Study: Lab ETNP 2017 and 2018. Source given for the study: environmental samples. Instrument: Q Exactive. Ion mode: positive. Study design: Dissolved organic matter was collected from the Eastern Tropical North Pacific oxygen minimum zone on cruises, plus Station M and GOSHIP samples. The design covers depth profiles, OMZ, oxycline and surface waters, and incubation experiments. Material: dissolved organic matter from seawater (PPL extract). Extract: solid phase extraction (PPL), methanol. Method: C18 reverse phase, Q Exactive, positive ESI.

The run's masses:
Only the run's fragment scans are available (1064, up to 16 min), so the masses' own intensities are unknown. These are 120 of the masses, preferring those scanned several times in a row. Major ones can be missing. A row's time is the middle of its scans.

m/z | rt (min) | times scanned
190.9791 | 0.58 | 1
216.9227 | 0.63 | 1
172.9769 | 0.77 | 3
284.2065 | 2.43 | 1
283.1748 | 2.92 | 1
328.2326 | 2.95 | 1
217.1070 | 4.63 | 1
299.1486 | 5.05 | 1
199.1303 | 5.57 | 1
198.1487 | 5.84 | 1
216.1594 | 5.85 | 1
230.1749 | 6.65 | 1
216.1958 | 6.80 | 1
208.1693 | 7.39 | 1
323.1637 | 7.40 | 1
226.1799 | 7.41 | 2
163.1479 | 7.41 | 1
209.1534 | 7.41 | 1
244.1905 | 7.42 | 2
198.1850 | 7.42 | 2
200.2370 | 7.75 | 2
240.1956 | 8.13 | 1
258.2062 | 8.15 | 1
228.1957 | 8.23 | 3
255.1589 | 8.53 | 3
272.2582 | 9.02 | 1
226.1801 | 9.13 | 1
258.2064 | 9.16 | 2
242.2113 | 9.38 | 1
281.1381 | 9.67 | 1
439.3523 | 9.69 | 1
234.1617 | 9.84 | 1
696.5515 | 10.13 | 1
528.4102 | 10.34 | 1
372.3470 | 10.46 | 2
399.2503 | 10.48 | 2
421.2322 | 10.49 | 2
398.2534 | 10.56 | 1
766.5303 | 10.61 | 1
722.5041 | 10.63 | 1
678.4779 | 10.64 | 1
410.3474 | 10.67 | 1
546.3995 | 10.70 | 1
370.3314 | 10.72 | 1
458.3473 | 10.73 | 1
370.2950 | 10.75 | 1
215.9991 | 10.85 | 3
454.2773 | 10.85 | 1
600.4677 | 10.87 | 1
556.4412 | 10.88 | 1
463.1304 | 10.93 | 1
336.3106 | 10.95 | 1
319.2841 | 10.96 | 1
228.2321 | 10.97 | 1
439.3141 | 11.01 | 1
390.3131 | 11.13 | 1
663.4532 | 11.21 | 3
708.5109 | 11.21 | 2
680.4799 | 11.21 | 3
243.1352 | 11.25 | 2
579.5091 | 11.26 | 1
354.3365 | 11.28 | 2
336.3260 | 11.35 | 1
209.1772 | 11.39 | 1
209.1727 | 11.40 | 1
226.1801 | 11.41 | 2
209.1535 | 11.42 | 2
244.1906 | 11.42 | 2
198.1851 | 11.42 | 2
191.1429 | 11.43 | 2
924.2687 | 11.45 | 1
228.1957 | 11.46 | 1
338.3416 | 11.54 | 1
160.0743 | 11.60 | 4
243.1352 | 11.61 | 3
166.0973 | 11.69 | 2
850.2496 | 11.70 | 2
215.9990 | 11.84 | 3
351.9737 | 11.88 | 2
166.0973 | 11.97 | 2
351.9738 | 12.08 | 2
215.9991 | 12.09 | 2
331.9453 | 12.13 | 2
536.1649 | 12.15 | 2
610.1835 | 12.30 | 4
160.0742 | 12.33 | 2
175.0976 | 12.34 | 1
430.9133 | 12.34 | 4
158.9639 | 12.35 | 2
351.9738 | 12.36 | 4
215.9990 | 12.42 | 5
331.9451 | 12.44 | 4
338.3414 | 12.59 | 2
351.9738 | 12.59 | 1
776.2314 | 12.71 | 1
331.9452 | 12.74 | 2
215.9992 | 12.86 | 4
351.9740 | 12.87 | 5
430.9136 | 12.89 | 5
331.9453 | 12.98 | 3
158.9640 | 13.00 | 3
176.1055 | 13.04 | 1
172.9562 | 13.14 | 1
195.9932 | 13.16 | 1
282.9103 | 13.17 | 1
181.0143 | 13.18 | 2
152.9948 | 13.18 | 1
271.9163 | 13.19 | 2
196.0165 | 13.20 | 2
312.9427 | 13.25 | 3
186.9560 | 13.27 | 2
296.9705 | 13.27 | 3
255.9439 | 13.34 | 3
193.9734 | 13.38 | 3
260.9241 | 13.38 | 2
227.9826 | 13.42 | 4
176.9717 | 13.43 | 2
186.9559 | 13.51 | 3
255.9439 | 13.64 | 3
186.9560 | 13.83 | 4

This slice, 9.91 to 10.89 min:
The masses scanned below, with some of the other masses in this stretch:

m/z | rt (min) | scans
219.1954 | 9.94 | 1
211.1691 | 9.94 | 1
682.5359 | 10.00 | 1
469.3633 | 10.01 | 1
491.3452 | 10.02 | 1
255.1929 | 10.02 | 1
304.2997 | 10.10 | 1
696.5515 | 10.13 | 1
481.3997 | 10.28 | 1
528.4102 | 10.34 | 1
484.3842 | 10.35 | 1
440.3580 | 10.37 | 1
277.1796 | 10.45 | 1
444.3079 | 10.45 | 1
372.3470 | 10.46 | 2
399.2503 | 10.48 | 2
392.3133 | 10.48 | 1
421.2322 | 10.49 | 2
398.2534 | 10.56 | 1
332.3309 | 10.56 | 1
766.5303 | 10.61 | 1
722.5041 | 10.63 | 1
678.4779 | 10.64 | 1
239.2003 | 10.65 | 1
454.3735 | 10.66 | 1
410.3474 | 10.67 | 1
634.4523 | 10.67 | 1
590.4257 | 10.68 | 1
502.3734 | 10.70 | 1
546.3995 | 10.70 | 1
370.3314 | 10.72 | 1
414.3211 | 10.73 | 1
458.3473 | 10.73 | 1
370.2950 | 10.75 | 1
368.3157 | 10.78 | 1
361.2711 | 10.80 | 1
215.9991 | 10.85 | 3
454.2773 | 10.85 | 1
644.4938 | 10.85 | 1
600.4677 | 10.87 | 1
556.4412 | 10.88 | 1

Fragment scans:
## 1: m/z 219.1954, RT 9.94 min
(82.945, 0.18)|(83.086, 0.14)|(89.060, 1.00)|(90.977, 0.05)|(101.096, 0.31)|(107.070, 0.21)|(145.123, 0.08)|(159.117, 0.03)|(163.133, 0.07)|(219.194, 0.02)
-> [M+H]+ of C12H26O3, probably 1-[2-(2-butoxyethoxy)ethoxy]butane, CCCCOCCOCCOCCCC.
Possible structures for C12H26O3 [M+H]+ (probability): 1-[2-(2-butoxyethoxy)ethoxy]butane, CCCCOCCOCCOCCCC, p=0.71 | something else, p=0.29
Peak formulas, by exact mass: 83.086 = C6H11+ | 101.096 = C6H13O+ | 107.070 = C4H11O3+ | 145.123 = C8H17O2+ (C4H10O lost) | 163.133 = C8H19O3+ (C4H8 lost) | 219.194 = precursor

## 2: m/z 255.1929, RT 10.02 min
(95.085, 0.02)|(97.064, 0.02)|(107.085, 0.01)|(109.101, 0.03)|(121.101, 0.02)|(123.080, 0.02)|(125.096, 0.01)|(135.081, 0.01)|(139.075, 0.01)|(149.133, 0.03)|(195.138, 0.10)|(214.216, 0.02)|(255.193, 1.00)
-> Ion formula C13H28NaO3+; adduct and structure open. This ion alone may not settle the call.

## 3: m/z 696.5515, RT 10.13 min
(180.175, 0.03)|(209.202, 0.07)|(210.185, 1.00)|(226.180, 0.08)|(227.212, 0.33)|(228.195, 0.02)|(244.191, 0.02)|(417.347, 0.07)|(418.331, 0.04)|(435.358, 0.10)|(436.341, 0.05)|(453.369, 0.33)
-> Candidate ion formulas, none certain: C39H74N3O7+ 0.20. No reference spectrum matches.

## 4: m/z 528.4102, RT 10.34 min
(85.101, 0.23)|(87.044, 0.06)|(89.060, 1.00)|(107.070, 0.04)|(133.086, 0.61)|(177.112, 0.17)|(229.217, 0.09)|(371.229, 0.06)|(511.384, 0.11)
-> Tentatively CCCCCCCCCCOCCOCCOCCOCCOCCOCCOCCOCCO or a related isomer (C26H54O9, [M+NH4]+). Class: Organooxygen compounds.
Peak formulas, by exact mass: 85.101 = C6H13+ | 87.044 = C4H7O2+ | 89.060 = C4H9O2+ | 107.070 = C4H11O3+ | 133.086 = C6H13O3+ | 177.112 = C8H17O4+ | 229.217 = C14H29O2+ | 511.384 = C26H55O9+ (NH3 lost)

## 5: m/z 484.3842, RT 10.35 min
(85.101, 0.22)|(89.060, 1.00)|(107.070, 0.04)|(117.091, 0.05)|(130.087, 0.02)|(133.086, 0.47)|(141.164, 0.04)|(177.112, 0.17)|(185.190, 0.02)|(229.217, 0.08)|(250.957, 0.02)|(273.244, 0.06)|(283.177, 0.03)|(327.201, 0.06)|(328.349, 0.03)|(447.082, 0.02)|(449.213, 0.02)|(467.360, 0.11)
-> Tentatively CCCCCCCCCCOCCOCCOCCOCCOCCOCCOCCO or a related isomer (C24H50O8, [M+NH4]+).
Peak formulas, by exact mass: 85.101 = C6H13+ | 89.060 = C4H9O2+ | 117.091 = C6H13O2+ | 133.086 = C6H13O3+ | 141.164 = C10H21+ | 177.112 = C8H17O4+ | 229.217 = C14H29O2+ | 327.201 = C14H31O8+

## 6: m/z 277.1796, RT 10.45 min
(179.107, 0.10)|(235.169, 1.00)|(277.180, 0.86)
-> Ion C17H25O3+, likely [M+H]+ of C17H24O3; structure open.
Possible structures for C17H24O3 [M+H]+ (probability): (3,6-ditert-butyl-2-formylphenyl) acetate, CC(=O)Oc1c(C(C)(C)C)ccc(C(C)(C)C)c1C=O, p=0.09 | (2,6-ditert-butyl-4-formylphenyl) acetate, CC(=O)Oc1c(C(C)(C)C)cc(C=O)cc1C(C)(C)C, p=0.04 | CC(=O)OC=C1C=C(C(C)(C)C)C(=O)C(C(C)(C)C)=C1, p=0.03 | something else, p=0.84
Peak formulas, by exact mass: 179.107 = C11H15O2+ (C6H10O lost) | 235.169 = C15H23O2+ (C2H2O lost) | 277.180 = precursor

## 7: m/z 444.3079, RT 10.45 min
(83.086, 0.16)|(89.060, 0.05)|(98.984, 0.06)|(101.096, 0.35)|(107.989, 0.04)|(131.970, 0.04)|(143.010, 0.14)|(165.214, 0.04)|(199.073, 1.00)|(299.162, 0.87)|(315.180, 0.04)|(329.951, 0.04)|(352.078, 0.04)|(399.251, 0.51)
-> Ion C20H47NO7P+, likely [M+NH4]+ of C20H43O7P; structure open.
Possible structures for C20H43O7P [M+NH4]+ (probability): CCCCCCOCCOP(=O)(OCCOCCCC)OCCOCCCC (in silico), p=0.10 | something else, p=0.90
Peak formulas, by exact mass: 83.086 = C6H11+ | 89.060 = C4H9O2+ | 98.984 = H4O4P+ | 101.096 = C6H13O+ | 143.010 = C2H8O5P+ | 199.073 = C6H16O5P+ | 299.162 = C12H28O6P+ | 399.251 = C18H40O7P+ (C2H7N lost)

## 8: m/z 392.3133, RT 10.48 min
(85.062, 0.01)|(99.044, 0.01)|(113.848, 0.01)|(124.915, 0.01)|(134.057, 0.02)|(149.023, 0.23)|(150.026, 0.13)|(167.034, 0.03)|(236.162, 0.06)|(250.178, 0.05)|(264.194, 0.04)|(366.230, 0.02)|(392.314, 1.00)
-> Ion formula C22H43NNaO3+; adduct and structure open. This ion alone may not settle the call.

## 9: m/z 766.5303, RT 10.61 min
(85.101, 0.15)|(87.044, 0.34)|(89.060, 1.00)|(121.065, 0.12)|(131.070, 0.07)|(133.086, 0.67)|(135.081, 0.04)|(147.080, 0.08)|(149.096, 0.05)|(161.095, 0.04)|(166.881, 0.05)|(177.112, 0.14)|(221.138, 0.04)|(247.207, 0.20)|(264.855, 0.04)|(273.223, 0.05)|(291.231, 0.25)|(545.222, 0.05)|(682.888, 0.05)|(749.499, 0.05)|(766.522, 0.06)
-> Tentatively CCCCCCCCCc1ccc(OCCOCCOCCOCCOCCOCCOCCOCCOCCOCCOCCOCCO)cc1 or a related isomer (C39H72O13, [M+NH4]+).
Possible structures for C39H72O13 [M+NH4]+ (probability): CCCCCCCCCc1ccc(OCCOCCOCCOCCOCCOCCOCCOCCOCCOCCOCCOCCO)cc1, p=0.33 | CCCCCCC(C)(C)c1ccc(OCCOCCOCCOCCOCCOCCOCCOCCOCCOCCOCCOCCO)cc1, p=0.04 | something else, p=0.63
Peak formulas, by exact mass: 85.101 = C6H13+ | 87.044 = C4H7O2+ | 89.060 = C4H9O2+ | 121.065 = C8H9O+ | 131.070 = C6H11O3+ | 133.086 = C6H13O3+ | 135.081 = C9H11O+ | 147.080 = C10H11O+ | 149.096 = C10H13O+ | 177.112 = C8H17O4+ | 766.522 = precursor

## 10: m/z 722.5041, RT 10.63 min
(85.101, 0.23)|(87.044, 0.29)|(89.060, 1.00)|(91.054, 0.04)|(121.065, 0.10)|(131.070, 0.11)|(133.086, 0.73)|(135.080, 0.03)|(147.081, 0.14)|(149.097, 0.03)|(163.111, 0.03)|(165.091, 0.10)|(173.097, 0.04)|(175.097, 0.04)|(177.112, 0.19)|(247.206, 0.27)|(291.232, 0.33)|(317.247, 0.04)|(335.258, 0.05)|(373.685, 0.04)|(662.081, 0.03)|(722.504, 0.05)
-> Tentatively CCCCCCCCCc1ccc(OCCOCCOCCOCCOCCOCCOCCOCCOCCOCCOCCO)cc1 or a related isomer (C37H68O12, [M+NH4]+). Class: Phenol ethers.
Possible structures for C37H68O12 [M+NH4]+ (probability): CCCCCCCCCc1ccc(OCCOCCOCCOCCOCCOCCOCCOCCOCCOCCOCCO)cc1, p=0.37 | CCCCCCC(C)(C)c1ccc(OCCOCCOCCOCCOCCOCCOCCOCCOCCOCCOCCO)cc1, p=0.11 | CCC(C)CCC(CC)c1ccc(OCCOCCOCCOCCOCCOCCOCCOCCOCCOCCOCCO)cc1, p=0.06 | something else, p=0.46
Peak formulas, by exact mass: 85.101 = C6H13+ | 87.044 = C4H7O2+ | 89.060 = C4H9O2+ | 91.054 = C7H7+ | 121.065 = C8H9O+ | 131.070 = C6H11O3+ | 133.086 = C6H13O3+ | 147.081 = C10H11O+ | 165.091 = C10H13O2+ | 177.112 = C8H17O4+ | 247.206 = C17H27O+ | 291.232 = C19H31O2+ | 317.247 = C21H33O2+ | 335.258 = C21H35O3+ | 722.504 = precursor

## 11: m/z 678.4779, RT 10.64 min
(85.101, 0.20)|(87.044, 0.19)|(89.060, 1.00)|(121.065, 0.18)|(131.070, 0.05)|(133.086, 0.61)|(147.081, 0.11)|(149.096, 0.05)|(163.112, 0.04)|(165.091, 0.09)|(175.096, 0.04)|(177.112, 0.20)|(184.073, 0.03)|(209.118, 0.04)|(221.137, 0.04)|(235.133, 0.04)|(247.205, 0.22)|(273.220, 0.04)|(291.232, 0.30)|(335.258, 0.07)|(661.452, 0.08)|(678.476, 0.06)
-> Tentatively CCCCCCCCCc1ccc(OCCOCCOCCOCCOCCOCCOCCOCCOCCOCCO)cc1 or a related isomer (C35H64O11, [M+NH4]+). Class: Phenol ethers.
Possible structures for C35H64O11 [M+NH4]+ (probability): CCCCCCCCCc1ccc(OCCOCCOCCOCCOCCOCCOCCOCCOCCOCCO)cc1, p=0.18 | CCCCCCC(C)(C)c1ccc(OCCOCCOCCOCCOCCOCCOCCOCCOCCOCCO)cc1, p=0.14 | CC(C)CC(C)CC(C)c1ccc(OCCOCCOCCOCCOCCOCCOCCOCCOCCOCCO)cc1, p=0.06 | something else, p=0.62
Peak formulas, by exact mass: 85.101 = C6H13+ | 87.044 = C4H7O2+ | 89.060 = C4H9O2+ | 121.065 = C8H9O+ | 131.070 = C6H11O3+ | 133.086 = C6H13O3+ | 147.081 = C10H11O+ | 149.096 = C10H13O+ | 163.112 = C11H15O+ | 165.091 = C10H13O2+ | 177.112 = C8H17O4+ | 209.118 = C12H17O3+ | 247.205 = C17H27O+ | 291.232 = C19H31O2+ | 335.258 = C21H35O3+ | 661.452 = C35H65O11+ (NH3 lost) | 678.476 = precursor

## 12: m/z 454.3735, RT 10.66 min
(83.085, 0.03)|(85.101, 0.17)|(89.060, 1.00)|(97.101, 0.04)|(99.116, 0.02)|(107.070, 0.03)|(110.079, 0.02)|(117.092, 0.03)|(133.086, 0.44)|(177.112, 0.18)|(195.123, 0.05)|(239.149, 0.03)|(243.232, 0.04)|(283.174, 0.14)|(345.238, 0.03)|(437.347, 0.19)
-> Tentatively CCCCCCCCCCCOCCOCCOCCOCCOCCOCCO or a related isomer (C23H48O7, [M+NH4]+).
Peak formulas, by exact mass: 85.101 = C6H13+ | 89.060 = C4H9O2+ | 133.086 = C6H13O3+ | 177.112 = C8H17O4+ | 195.123 = C8H19O5+ | 243.232 = C15H31O2+ | 437.347 = C23H49O7+ (NH3 lost)

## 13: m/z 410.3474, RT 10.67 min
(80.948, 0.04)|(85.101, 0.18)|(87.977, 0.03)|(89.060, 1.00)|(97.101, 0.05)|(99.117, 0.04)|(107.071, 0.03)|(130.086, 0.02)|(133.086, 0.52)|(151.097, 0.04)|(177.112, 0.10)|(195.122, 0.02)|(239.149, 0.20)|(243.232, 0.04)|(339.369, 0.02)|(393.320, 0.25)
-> Tentatively 2-[2-[2-[2-(2-undecoxyethoxy)ethoxy]ethoxy]ethoxy]ethanol, CCCCCCCCCCCOCCOCCOCCOCCOCCO or a related isomer (C21H44O6, [M+NH4]+). Class: Organooxygen compounds.
Peak formulas, by exact mass: 85.101 = C6H13+ | 97.101 = C7H13+ | 239.149 = C10H23O6+ | 393.320 = C21H45O6+ (NH3 lost)

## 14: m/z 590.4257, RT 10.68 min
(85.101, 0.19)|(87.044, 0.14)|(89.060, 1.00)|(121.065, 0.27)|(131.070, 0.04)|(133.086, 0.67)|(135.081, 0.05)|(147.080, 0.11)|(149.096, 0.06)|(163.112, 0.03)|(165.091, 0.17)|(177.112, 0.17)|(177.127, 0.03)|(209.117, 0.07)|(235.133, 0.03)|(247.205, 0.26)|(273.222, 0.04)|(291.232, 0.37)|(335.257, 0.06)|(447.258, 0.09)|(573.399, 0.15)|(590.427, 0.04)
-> Tentatively CCCCCCCCCc1ccc(OCCOCCOCCOCCOCCOCCOCCOCCO)cc1 or a related isomer (C31H56O9, [M+NH4]+).
Possible structures for C31H56O9 [M+NH4]+ (probability): CCCCCCCCCc1ccc(OCCOCCOCCOCCOCCOCCOCCOCCO)cc1, p=0.30 | CCCCCCC(C)(C)c1ccc(OCCOCCOCCOCCOCCOCCOCCOCCO)cc1, p=0.20 | something else, p=0.50
Peak formulas, by exact mass: 85.101 = C6H13+ | 87.044 = C4H7O2+ | 121.065 = C8H9O+ | 131.070 = C6H11O3+ | 135.081 = C9H11O+ | 147.080 = C10H11O+ | 149.096 = C10H13O+ | 165.091 = C10H13O2+ | 209.117 = C12H17O3+ | 247.205 = C17H27O+ | 291.232 = C19H31O2+ | 447.258 = C22H39O9+ | 573.399 = C31H57O9+ (NH3 lost) | 590.427 = precursor

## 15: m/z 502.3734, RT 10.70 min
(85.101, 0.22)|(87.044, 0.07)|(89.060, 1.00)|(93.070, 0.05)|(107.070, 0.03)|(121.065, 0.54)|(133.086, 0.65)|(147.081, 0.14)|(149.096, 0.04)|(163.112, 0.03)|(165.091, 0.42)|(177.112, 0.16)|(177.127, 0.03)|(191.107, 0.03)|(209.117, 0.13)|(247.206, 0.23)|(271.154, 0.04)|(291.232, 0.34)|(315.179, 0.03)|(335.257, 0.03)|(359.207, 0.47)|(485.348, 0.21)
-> Ion C27H52NO7+, likely [M+NH4]+ of C27H48O7; structure open. Class: Benzene and substituted derivatives.
Possible structures for C27H48O7 [M+NH4]+ (probability): CCCCCCC(C)(C)c1ccc(OCCOCCOCCOCCOCCOCCO)cc1, p=0.21 | CCCCCCCCCc1ccc(OCCOCCOCCOCCOCCOCCO)cc1, p=0.14 | something else, p=0.65
Peak formulas, by exact mass: 85.101 = C6H13+ | 87.044 = C4H7O2+ | 93.070 = C7H9+ | 121.065 = C8H9O+ | 147.081 = C10H11O+ | 149.096 = C10H13O+ | 165.091 = C10H13O2+ | 209.117 = C12H17O3+ | 247.206 = C17H27O+ | 271.154 = C14H23O5+ | 359.207 = C18H31O7+ | 485.348 = C27H49O7+ (NH3 lost)

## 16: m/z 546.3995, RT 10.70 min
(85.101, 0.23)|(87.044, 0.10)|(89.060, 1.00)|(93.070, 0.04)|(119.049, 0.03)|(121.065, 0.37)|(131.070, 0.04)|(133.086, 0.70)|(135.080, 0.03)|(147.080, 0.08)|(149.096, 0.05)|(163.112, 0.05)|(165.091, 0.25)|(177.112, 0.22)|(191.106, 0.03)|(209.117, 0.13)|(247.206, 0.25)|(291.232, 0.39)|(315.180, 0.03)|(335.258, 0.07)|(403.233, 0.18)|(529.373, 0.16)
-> Tentatively CCCCCCCCCc1ccc(OCCOCCOCCOCCOCCOCCOCCO)cc1 or a related isomer (C29H52O8, [M+NH4]+). Class: Benzene and substituted derivatives.
Possible structures for C29H52O8 [M+NH4]+ (probability): CCCCCCCCCc1ccc(OCCOCCOCCOCCOCCOCCOCCO)cc1, p=0.22 | CCCCCCC(C)(C)c1ccc(OCCOCCOCCOCCOCCOCCOCCO)cc1, p=0.18 | something else, p=0.60
Peak formulas, by exact mass: 85.101 = C6H13+ | 87.044 = C4H7O2+ | 93.070 = C7H9+ | 121.065 = C8H9O+ | 131.070 = C6H11O3+ | 147.080 = C10H11O+ | 149.096 = C10H13O+ | 163.112 = C11H15O+ | 165.091 = C10H13O2+ | 209.117 = C12H17O3+ | 247.206 = C17H27O+ | 291.232 = C19H31O2+ | 403.233 = C20H35O8+ | 529.373 = C29H53O8+ (NH3 lost)

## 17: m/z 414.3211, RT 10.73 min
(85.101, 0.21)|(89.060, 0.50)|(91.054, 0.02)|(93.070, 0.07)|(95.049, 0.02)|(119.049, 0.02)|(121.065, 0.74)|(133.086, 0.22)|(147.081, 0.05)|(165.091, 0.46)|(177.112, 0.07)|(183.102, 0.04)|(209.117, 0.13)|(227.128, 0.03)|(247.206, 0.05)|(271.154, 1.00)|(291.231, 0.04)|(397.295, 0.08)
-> Ion C23H44NO5+, likely [M+NH4]+ of C23H40O5; structure open.
Peak formulas, by exact mass: 85.101 = C6H13+ | 93.070 = C7H9+ | 121.065 = C8H9O+ | 147.081 = C10H11O+ | 165.091 = C10H13O2+ | 183.102 = C10H15O3+ | 209.117 = C12H17O3+ | 271.154 = C14H23O5+ | 397.295 = C23H41O5+ (NH3 lost)

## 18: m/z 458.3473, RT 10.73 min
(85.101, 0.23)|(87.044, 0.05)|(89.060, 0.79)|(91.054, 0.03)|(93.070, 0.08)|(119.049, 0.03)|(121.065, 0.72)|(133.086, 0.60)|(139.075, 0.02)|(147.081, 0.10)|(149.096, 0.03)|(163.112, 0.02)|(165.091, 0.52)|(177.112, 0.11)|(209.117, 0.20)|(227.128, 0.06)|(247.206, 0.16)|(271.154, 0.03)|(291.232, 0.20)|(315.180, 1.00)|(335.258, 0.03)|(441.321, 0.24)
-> Ion C25H48NO6+, likely [M+NH4]+ of C25H44O6; structure open.
Possible structures for C25H44O6 [M+NH4]+ (probability): CCCCCCC(C)(C)c1ccc(OCCOCCOCCOCCOCCO)cc1, p=0.28 | CCCCCCCCCc1ccc(OCCOCCOCCOCCOCCO)cc1, p=0.14 | something else, p=0.58
Peak formulas, by exact mass: 85.101 = C6H13+ | 87.044 = C4H7O2+ | 93.070 = C7H9+ | 121.065 = C8H9O+ | 147.081 = C10H11O+ | 165.091 = C10H13O2+ | 209.117 = C12H17O3+ | 227.128 = C12H19O4+ | 247.206 = C17H27O+ | 315.180 = C16H27O6+ | 441.321 = C25H45O6+ (NH3 lost)

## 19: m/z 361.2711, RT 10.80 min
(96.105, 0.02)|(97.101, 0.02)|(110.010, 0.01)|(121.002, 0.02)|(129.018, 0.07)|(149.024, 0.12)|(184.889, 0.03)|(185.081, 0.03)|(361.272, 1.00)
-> Low-mass fragments fit 129.018 C5H5O4+, 97.101 C7H13+. No confident formula. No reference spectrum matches.

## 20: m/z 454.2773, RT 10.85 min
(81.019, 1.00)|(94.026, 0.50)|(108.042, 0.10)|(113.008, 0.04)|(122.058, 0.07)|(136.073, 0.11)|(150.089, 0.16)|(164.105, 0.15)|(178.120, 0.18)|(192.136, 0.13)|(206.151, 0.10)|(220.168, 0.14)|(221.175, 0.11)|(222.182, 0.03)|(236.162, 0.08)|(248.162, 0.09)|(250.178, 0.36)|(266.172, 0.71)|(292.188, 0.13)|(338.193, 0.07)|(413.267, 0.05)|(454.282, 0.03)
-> Best ion formula, uncertain: C22H41NNaO7+.
Peak formulas, by exact mass: 94.026 = C3H5NNaO+ | 108.042 = C4H7NNaO+ | 122.058 = C5H9NNaO+ | 136.073 = C6H11NNaO+ | 150.089 = C7H13NNaO+ | 164.105 = C8H15NNaO+ | 178.120 = C9H17NNaO+ | 192.136 = C10H19NNaO+ | 206.151 = C11H21NNaO+ | 220.168 = C12H23NNaO+ | 221.175 = C11H25O4+ | 236.162 = C12H23NNaO2+ | 248.162 = C13H23NNaO2+ | 250.178 = C13H25NNaO2+ | 266.172 = C13H25NNaO3+ | 292.188 = C15H27NNaO3+ | 338.193 = C16H29NNaO5+ | 454.282 = precursor

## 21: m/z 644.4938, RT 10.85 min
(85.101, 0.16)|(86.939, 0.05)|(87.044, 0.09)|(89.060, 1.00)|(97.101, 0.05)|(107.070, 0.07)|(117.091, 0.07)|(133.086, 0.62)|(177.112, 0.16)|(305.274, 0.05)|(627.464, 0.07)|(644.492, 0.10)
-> Tentatively CCCCCCCCCCCCOCCOCCOCCOCCOCCOCCOCCOCCOCCOCCO or a related isomer (C32H66O11, [M+NH4]+).
Peak formulas, by exact mass: 85.101 = C6H13+ | 87.044 = C4H7O2+ | 89.060 = C4H9O2+ | 97.101 = C7H13+ | 107.070 = C4H11O3+ | 117.091 = C6H13O2+ | 133.086 = C6H13O3+ | 177.112 = C8H17O4+ | 644.492 = precursor

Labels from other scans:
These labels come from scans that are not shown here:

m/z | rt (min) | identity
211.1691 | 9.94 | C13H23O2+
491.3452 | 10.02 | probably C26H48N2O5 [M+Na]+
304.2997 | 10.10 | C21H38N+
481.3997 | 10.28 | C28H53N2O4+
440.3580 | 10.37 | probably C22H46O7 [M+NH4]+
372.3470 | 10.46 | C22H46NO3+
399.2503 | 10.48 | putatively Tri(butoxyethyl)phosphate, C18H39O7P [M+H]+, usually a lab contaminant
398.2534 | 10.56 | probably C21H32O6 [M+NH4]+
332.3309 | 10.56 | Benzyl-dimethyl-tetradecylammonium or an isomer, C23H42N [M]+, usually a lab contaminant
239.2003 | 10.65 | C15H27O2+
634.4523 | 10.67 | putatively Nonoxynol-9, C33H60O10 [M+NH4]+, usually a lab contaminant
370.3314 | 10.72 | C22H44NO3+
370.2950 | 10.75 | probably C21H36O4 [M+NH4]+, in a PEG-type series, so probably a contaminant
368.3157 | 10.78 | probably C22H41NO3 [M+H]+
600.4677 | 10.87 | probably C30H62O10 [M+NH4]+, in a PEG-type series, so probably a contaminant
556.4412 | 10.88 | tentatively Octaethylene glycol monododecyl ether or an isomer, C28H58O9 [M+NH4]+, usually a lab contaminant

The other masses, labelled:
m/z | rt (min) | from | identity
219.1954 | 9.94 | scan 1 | likely 1-[2-(2-butoxyethoxy)ethoxy]butane, C12H26O3 [M+H]+, usually a lab contaminant
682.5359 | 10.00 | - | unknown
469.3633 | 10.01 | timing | probably [M+H]+ of the molecule that gives 491.3452 (C26H48N2O5)
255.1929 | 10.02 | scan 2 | probably C13H28NaO3+
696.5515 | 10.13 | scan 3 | unknown
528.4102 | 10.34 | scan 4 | tentatively CCCCCCCCCCOCCOCCOCCOCCOCCOCCOCCOCCO or an isomer, C26H54O9 [M+NH4]+, usually a lab contaminant
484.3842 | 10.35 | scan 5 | tentatively CCCCCCCCCCOCCOCCOCCOCCOCCOCCOCCO or an isomer, C24H50O8 [M+NH4]+, usually a lab contaminant
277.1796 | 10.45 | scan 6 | probably C17H24O3 [M+H]+
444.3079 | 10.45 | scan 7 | probably C20H43O7P [M+NH4]+
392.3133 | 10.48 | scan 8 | probably C22H43NNaO3+
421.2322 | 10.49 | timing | probably [M+Na]+ of the molecule that gives 399.2503 (putatively Tri(butoxyethyl)phosphate), usually a lab contaminant
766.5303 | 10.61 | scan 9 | tentatively CCCCCCCCCc1ccc(OCCOCCOCCOCCOCCOCCOCCOCCOCCOCCOCCOCCO)cc1 or an isomer, C39H72O13 [M+NH4]+, usually a lab contaminant
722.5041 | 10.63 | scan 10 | tentatively CCCCCCCCCc1ccc(OCCOCCOCCOCCOCCOCCOCCOCCOCCOCCOCCO)cc1 or an isomer, C37H68O12 [M+NH4]+, usually a lab contaminant
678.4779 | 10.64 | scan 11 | tentatively CCCCCCCCCc1ccc(OCCOCCOCCOCCOCCOCCOCCOCCOCCOCCO)cc1 or an isomer, C35H64O11 [M+NH4]+, usually a lab contaminant
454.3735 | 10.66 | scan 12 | tentatively CCCCCCCCCCCOCCOCCOCCOCCOCCOCCO or an isomer, C23H48O7 [M+NH4]+, usually a lab contaminant
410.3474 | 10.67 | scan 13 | tentatively 2-[2-[2-[2-(2-undecoxyethoxy)ethoxy]ethoxy]ethoxy]ethanol or an isomer, C21H44O6 [M+NH4]+, usually a lab contaminant
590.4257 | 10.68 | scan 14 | tentatively CCCCCCCCCc1ccc(OCCOCCOCCOCCOCCOCCOCCOCCO)cc1 or an isomer, C31H56O9 [M+NH4]+, usually a lab contaminant
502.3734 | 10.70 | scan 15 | probably C27H48O7 [M+NH4]+, in a PEG-type series, so probably a contaminant
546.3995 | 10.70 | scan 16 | tentatively CCCCCCCCCc1ccc(OCCOCCOCCOCCOCCOCCOCCO)cc1 or an isomer, C29H52O8 [M+NH4]+, usually a lab contaminant
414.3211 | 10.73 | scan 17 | probably C23H40O5 [M+NH4]+, in a PEG-type series, so probably a contaminant
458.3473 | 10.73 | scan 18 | probably C25H44O6 [M+NH4]+, in a PEG-type series, so probably a contaminant
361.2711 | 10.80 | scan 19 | unknown
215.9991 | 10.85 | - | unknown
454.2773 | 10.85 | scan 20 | tentatively C22H41NNaO7+
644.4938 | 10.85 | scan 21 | tentatively CCCCCCCCCCCCOCCOCCOCCOCCOCCOCCOCCOCCOCCOCCO or an isomer, C32H66O11 [M+NH4]+, usually a lab contaminant

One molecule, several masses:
- At 10.02 min, 2 masses probably come from one molecule, C26H48N2O5: 491.3452 [M+Na]+ and 469.3633 [M+H]+.
- At 10.48 min, 2 masses probably come from one molecule, putatively Tri(butoxyethyl)phosphate (C18H39O7P), usually a lab contaminant: 399.2503 [M+H]+ and 421.2322 [M+Na]+.